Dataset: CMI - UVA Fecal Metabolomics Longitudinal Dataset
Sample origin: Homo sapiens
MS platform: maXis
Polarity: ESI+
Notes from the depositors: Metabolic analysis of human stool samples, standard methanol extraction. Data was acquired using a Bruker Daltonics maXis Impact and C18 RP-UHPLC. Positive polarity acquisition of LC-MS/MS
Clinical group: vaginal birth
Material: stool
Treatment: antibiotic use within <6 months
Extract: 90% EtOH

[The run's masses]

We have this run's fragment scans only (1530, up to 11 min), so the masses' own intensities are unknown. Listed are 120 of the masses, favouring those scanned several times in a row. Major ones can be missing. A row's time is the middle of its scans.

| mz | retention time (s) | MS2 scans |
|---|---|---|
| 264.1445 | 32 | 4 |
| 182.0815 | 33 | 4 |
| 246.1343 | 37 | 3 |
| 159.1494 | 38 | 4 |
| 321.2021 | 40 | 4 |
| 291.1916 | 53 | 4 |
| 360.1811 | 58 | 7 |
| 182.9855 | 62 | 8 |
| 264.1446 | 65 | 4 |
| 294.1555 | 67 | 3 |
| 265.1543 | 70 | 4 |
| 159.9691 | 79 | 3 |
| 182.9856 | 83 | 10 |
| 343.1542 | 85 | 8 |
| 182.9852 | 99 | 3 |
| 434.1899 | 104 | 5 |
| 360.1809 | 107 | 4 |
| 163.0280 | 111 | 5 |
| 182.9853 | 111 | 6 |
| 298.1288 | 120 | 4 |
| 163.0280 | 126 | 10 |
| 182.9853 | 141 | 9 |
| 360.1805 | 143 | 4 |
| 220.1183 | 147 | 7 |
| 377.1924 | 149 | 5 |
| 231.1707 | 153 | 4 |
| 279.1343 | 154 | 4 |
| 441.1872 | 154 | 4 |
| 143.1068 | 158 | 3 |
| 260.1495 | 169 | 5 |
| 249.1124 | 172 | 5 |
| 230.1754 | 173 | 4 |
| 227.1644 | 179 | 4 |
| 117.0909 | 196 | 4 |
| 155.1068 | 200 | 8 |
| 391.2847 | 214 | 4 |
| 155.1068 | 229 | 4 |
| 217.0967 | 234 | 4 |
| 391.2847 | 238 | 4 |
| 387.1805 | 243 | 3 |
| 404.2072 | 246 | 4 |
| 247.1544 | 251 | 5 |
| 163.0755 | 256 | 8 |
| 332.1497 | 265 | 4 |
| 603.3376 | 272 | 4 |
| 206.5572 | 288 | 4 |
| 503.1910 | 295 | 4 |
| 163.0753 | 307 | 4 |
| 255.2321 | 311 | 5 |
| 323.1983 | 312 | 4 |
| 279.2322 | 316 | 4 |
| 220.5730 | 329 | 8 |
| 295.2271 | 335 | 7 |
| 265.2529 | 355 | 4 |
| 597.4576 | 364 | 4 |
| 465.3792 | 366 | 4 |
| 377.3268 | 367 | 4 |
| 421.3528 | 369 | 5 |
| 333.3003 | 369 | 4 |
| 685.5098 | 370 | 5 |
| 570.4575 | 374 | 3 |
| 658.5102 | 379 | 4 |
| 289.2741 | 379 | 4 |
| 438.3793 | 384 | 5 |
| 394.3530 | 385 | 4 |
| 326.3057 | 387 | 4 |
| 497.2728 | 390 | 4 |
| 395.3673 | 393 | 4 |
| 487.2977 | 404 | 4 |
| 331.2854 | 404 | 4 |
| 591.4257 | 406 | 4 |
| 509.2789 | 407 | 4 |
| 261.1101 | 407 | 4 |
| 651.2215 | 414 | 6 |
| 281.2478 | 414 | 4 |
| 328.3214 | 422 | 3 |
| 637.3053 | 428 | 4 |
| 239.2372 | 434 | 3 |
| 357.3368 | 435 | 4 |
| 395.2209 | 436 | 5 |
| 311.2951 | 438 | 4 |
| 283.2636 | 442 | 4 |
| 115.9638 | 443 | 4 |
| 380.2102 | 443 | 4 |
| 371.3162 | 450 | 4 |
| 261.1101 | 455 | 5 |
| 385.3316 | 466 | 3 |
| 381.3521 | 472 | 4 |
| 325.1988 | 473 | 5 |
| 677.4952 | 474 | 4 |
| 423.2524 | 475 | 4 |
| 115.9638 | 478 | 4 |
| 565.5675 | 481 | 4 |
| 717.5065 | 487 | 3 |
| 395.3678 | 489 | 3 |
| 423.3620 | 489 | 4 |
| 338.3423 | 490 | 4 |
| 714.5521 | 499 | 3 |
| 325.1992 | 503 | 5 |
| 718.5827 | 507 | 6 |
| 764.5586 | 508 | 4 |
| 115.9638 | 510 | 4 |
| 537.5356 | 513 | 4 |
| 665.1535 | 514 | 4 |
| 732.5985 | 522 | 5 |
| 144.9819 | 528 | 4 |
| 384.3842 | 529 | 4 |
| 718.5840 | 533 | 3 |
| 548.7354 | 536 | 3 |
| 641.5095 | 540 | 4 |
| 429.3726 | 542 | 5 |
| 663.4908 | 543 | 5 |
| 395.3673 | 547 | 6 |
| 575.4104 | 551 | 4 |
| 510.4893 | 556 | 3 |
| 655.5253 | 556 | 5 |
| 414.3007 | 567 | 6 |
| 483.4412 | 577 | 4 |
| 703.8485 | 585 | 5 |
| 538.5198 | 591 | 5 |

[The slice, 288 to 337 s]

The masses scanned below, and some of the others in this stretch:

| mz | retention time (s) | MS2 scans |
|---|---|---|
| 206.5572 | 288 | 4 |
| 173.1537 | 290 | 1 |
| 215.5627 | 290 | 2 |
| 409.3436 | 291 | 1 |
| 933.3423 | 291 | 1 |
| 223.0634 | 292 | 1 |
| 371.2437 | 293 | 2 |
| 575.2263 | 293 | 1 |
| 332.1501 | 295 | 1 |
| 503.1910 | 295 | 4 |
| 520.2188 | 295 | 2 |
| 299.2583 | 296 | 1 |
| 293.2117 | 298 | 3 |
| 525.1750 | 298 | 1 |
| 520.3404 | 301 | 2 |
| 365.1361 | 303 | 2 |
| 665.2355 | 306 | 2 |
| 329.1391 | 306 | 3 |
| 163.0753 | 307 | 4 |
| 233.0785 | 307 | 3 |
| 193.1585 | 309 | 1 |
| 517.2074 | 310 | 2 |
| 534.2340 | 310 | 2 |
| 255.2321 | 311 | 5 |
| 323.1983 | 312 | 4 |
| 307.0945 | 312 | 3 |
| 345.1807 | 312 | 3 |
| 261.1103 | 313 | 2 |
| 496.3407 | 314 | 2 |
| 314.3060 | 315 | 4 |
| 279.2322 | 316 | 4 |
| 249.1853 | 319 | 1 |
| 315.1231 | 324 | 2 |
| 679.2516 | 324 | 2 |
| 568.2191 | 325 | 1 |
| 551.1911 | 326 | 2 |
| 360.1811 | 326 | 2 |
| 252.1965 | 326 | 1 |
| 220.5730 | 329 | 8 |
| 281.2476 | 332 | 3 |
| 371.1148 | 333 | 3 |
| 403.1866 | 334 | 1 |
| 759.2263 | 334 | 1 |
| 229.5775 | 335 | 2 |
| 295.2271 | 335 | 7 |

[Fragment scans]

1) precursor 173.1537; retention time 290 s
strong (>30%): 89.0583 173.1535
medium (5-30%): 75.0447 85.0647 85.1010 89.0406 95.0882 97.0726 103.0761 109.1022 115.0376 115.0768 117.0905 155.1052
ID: Losses from the precursor: C4H8 to 117.0905. Ion C10H21O2+, likely [M+H]+ of C10H20O2; structure open.

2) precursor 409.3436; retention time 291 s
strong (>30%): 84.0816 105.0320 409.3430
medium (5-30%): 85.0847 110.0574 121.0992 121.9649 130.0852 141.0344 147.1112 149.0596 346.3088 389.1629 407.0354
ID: A weak lead: FA 18:2 amide of lysine, C24H44N2O3, [M+H]+.

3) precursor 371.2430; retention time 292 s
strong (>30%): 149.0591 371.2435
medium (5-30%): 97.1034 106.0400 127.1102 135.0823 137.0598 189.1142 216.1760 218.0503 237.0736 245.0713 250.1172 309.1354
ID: Ion formula probably C20H35O6+. A better scan would help confirm this.

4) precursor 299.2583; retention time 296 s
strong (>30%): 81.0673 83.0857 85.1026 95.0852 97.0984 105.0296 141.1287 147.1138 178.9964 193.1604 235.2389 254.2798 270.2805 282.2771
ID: Fragments: 95.0852 C7H11+, 83.0857 C6H11+. Ion formula probably C18H35O3+. Some main peaks are unassigned, so the spectrum may be mixed.

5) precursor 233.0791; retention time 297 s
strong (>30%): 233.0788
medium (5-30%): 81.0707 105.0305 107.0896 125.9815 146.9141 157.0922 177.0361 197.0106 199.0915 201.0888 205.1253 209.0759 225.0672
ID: Ion formula probably C11H14NaO4+. A better scan would help confirm this.

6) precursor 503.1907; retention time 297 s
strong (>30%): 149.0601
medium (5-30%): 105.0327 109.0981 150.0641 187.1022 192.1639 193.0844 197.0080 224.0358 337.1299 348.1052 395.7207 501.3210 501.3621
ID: Ion C26H31O10+, likely [M+H]+ of C26H30O10; structure open. A better scan would help confirm this.
Structure candidates for C26H30O10 [M+H]+, most likely first:
O=C(CCC(=O)OCCOCCOC(=O)c1ccccc1)OCCOCCOC(=O)c1ccccc1 (in silico) (20%)
other (80%)

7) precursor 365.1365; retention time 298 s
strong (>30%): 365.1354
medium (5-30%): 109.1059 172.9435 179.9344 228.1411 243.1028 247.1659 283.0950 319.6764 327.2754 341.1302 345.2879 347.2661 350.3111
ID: Ion formula probably C20H22NaO5+. A better scan would help confirm this.

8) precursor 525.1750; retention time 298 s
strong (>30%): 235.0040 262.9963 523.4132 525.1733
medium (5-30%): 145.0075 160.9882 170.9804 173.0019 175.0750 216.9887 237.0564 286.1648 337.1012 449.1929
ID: Comes out with scan 6, and the two masses fit one molecule, C26H30O10, as [M+H]+ there and [M+Na]+ here. That would make the ion C26H30NaO10+.

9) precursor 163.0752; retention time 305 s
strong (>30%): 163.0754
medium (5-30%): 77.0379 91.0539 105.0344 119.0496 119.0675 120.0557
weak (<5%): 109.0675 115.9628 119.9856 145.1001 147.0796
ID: Ion formula probably C10H11O2+.

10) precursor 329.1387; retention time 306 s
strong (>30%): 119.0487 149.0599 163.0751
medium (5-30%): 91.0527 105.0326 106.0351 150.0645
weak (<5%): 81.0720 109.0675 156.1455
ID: Ion C19H21O5+, likely [M+H]+ of C19H20O5; structure open. A better scan would help confirm this.

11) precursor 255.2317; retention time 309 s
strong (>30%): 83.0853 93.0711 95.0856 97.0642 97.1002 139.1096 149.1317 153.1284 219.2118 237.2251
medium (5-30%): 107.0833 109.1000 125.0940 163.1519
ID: Ion formula C16H31O2+; adduct and structure open. A better scan would help confirm this.

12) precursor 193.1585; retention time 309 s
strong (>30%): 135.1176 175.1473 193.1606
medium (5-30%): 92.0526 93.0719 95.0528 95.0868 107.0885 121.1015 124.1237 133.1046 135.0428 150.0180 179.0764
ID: Losses from the precursor: H2O to 175.1473. By mass alone: 121.1015 C9H13+. No confident formula. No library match.

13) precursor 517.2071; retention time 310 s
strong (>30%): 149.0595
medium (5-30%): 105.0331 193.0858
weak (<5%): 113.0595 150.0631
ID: Ion C27H33O10+, likely [M+H]+ of C27H32O10; structure open. Class: Benzene and substituted derivatives.
Structure candidates for C27H32O10 [M+H]+, most likely first:
O=C(CCCC(=O)OCCOCCOC(=O)c1ccccc1)OCCOCCOC(=O)c1ccccc1 (in silico) (15%)
CC(C)(C(=O)OCCOCCOC(=O)c1ccccc1)C(=O)OCCOCCOC(=O)c1ccccc1 (in silico) (3%)
other (82%)

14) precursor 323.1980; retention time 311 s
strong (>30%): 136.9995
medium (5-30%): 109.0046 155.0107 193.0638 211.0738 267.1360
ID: [M+H]+ of C15H31O5P, probably butyl 3-dibutoxyphosphorylpropanoate, CCCCOC(=O)CCP(=O)(OCCCC)OCCCC. Class: Organic phosphonic acids and derivatives.
Structure candidates for C15H31O5P [M+H]+, most likely first:
butyl 3-dibutoxyphosphorylpropanoate, CCCCOC(=O)CCP(=O)(OCCCC)OCCCC (73%)
other (27%)

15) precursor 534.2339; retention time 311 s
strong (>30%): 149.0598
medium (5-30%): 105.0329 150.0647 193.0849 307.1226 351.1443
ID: Appears at about the same time as scan 13, and the two masses fit one molecule, C27H32O10, as [M+H]+ there and [M+NH4]+ here. So this ion is probably C27H36NO10+.
Structure candidates for C27H32O10 [M+NH4]+, most likely first:
O=C(CCCC(=O)OCCOCCOC(=O)c1ccccc1)OCCOCCOC(=O)c1ccccc1 (in silico) (13%)
CC(CC(=O)OCCOCCOC(=O)c1ccccc1)C(=O)OCCOCCOC(=O)c1ccccc1 (in silico) (3%)
other (84%)

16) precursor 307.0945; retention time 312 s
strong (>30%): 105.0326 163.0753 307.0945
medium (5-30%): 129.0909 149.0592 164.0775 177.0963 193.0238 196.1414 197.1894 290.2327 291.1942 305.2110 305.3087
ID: Ion formula probably C17H16NaO4+.
Structure candidates for C17H16O4 [M+Na]+, most likely first:
CC(COC(=O)c1ccccc1)OC(=O)c1ccccc1 (21%)
3-benzoyloxypropyl benzoate, O=C(OCCCOC(=O)c1ccccc1)c1ccccc1 (5%)
other (74%)

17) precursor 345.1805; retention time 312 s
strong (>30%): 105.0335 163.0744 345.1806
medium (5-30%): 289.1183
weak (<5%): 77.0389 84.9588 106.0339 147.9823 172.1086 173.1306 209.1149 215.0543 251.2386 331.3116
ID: Comes out with scan 14, and the two masses fit one molecule, C15H31O5P, as [M+H]+ there and [M+Na]+ here. Losses from the precursor: C4H8 to 289.1183. Tentatively butyl 3-dibutoxyphosphorylpropanoate, CCCCOC(=O)CCP(=O)(OCCCC)OCCCC (C15H31O5P, [M+Na]+). Class: Organic phosphonic acids and derivatives. This ion alone may not settle the call.

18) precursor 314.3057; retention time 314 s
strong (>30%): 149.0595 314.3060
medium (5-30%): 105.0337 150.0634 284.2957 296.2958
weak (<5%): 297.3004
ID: Losses from the precursor: H2O to 296.2958, CH2O to 284.2957. Ion C19H40NO2+, likely [M+H]+ of C19H39NO2; structure open.

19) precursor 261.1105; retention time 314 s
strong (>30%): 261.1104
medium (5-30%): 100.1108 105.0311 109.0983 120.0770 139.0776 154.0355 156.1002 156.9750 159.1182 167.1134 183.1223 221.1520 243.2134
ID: Ion formula probably C13H18NaO4+. This ion alone may not settle the call.

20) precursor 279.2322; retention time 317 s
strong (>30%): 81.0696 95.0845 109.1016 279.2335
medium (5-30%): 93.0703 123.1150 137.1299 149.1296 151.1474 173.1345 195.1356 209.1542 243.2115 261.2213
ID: Ion formula C18H31O2+; adduct and structure open. A better scan would help confirm this.

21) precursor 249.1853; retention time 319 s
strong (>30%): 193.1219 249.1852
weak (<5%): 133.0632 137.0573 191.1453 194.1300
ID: Losses from the precursor: C4H8 to 193.1219. Ion C16H25O2+, likely [M+H]+ of C16H24O2; structure open. A better scan would help confirm this.

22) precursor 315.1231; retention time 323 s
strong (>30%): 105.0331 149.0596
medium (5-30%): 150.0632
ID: [M+H]+ of C18H18O5, probably Diethylene glycol dibenzoate, O=C(OCCOCCOC(=O)c1ccccc1)c1ccccc1.
Structure candidates for C18H18O5 [M+H]+, most likely first:
Diethylene glycol dibenzoate, O=C(OCCOCCOC(=O)c1ccccc1)c1ccccc1 (82%)
other (18%)

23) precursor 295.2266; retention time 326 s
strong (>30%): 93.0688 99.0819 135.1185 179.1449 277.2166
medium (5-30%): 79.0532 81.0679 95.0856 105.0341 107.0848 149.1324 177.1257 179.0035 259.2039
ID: Losses from the precursor: H2O to 277.2166. Ion formula C18H31O3+; adduct and structure open. A better scan would help confirm this.

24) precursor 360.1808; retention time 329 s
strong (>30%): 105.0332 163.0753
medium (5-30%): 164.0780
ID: [M+NH4]+ of C20H22O5; probably Di(propylene glycol) dibenzoate, CC(COCC(C)OC(=O)c1ccccc1)OC(=O)c1ccccc1 or a near isomer. Class: Benzene and substituted derivatives.
Structure candidates for C20H22O5 [M+NH4]+, most likely first:
Di(propylene glycol) dibenzoate, CC(COCC(C)OC(=O)c1ccccc1)OC(=O)c1ccccc1 (31%)
2-(2-benzoyloxypropoxy)propyl benzoate, CC(COC(=O)c1ccccc1)OCC(C)OC(=O)c1ccccc1 (14%)
2-(1-benzoyloxypropan-2-yloxy)propyl benzoate, CC(COC(=O)c1ccccc1)OC(C)COC(=O)c1ccccc1 (6%)
3-(3-benzoyloxypropoxy)propyl benzoate, O=C(OCCCOCCCOC(=O)c1ccccc1)c1ccccc1 (4%)
other (45%)

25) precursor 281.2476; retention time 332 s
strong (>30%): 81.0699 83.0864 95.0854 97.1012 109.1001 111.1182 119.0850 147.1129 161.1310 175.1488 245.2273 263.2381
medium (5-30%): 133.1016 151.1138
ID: Losses from the precursor: 2 H2O to 245.2273. Peaks explained: 245.2273 C18H29+, 119.0850 C9H11+, 97.1012 C7H13+, 95.0854 C7H11+, 83.0864 C6H11+, 81.0699 C6H9+. Ion formula C18H33O2+; adduct and structure open.

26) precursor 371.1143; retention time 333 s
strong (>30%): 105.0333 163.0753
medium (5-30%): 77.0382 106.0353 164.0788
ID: Ion formula probably C20H19O7+. A better scan would help confirm this.

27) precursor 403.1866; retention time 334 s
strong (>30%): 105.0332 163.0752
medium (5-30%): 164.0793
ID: Ion formula probably C21H27N2O6+.

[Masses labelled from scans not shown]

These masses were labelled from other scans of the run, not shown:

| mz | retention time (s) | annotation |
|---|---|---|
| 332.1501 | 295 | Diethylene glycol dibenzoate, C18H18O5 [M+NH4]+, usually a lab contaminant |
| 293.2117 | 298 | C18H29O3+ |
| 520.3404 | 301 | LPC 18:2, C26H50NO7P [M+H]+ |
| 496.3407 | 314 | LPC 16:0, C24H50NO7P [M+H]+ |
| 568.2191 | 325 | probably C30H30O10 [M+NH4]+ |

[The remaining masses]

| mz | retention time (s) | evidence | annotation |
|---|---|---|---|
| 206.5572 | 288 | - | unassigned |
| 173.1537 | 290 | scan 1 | probably C10H20O2 [M+H]+ |
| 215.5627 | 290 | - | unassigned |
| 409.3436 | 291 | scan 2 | tentatively FA 18:2 amide of lysine, C24H44N2O3 [M+H]+ |
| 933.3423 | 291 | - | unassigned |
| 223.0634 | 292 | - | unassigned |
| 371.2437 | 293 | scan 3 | tentatively C20H35O6+ |
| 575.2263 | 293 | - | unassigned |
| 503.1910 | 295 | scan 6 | probably C26H30O10 [M+H]+ |
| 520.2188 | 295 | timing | probably [M+NH4]+ of the molecule that gives 503.1910 (C26H30O10) |
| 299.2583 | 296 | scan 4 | tentatively C18H35O3+ (the spectrum may be mixed) |
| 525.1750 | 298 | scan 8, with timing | probably [M+Na]+ of the molecule that gives 503.1910 (C26H30O10) |
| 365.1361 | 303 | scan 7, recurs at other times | tentatively C20H22NaO5+ (perhaps background, or a peak's tail) |
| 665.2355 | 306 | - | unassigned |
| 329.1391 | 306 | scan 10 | probably C19H20O5 [M+H]+ |
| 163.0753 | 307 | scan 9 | tentatively C10H11O2+ |
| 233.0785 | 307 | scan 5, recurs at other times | tentatively C11H14NaO4+ (perhaps background, or a peak's tail) |
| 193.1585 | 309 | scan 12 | unassigned |
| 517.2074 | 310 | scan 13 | probably C27H32O10 [M+H]+ |
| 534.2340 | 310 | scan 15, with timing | probably [M+NH4]+ of the molecule that gives 517.2074 (C27H32O10) |
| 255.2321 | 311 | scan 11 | probably C16H31O2+ |
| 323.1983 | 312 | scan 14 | likely butyl 3-dibutoxyphosphorylpropanoate, C15H31O5P [M+H]+, usually a lab contaminant |
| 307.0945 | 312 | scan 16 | tentatively C17H16NaO4+ |
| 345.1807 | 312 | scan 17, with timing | probably [M+Na]+ of the molecule that gives 323.1983 (likely butyl 3-dibutoxyphosphorylpropanoate), usually a lab contaminant |
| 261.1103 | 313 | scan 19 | tentatively C13H18NaO4+ |
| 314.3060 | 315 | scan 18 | probably C19H39NO2 [M+H]+ |
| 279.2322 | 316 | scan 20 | probably C18H31O2+ |
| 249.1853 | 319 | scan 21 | probably C16H24O2 [M+H]+ |
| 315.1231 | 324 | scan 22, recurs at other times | likely Diethylene glycol dibenzoate, C18H18O5 [M+H]+, usually a lab contaminant (perhaps background, or a peak's tail) |
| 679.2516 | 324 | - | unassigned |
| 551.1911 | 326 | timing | probably [M+H]+ of the molecule that gives 568.2191 (C30H30O10) |
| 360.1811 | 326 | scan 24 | likely Di(propylene glycol) dibenzoate or an isomer, C20H22O5 [M+NH4]+, usually a lab contaminant |
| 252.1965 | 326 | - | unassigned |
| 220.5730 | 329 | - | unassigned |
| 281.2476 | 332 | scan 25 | probably C18H33O2+ |
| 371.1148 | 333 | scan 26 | tentatively C20H19O7+ |
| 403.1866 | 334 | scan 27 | tentatively C21H27N2O6+ |
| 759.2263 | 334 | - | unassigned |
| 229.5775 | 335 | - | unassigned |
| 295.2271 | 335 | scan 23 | probably C18H31O3+ |

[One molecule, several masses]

- At 295 s, 3 masses probably come from one molecule, C26H30O10: 503.1910 [M+H]+, 525.1750 [M+Na]+ and 520.2188 [M+NH4]+.
- At 310 s, 2 masses probably come from one molecule, C27H32O10: 517.2074 [M+H]+ and 534.2340 [M+NH4]+.
- At 312 s, 2 masses probably come from one molecule, likely butyl 3-dibutoxyphosphorylpropanoate (C15H31O5P), usually a lab contaminant: 323.1983 [M+H]+ and 345.1807 [M+Na]+.
- At 325 s, 2 masses probably come from one molecule, C30H30O10: 568.2191 [M+NH4]+ and 551.1911 [M+H]+.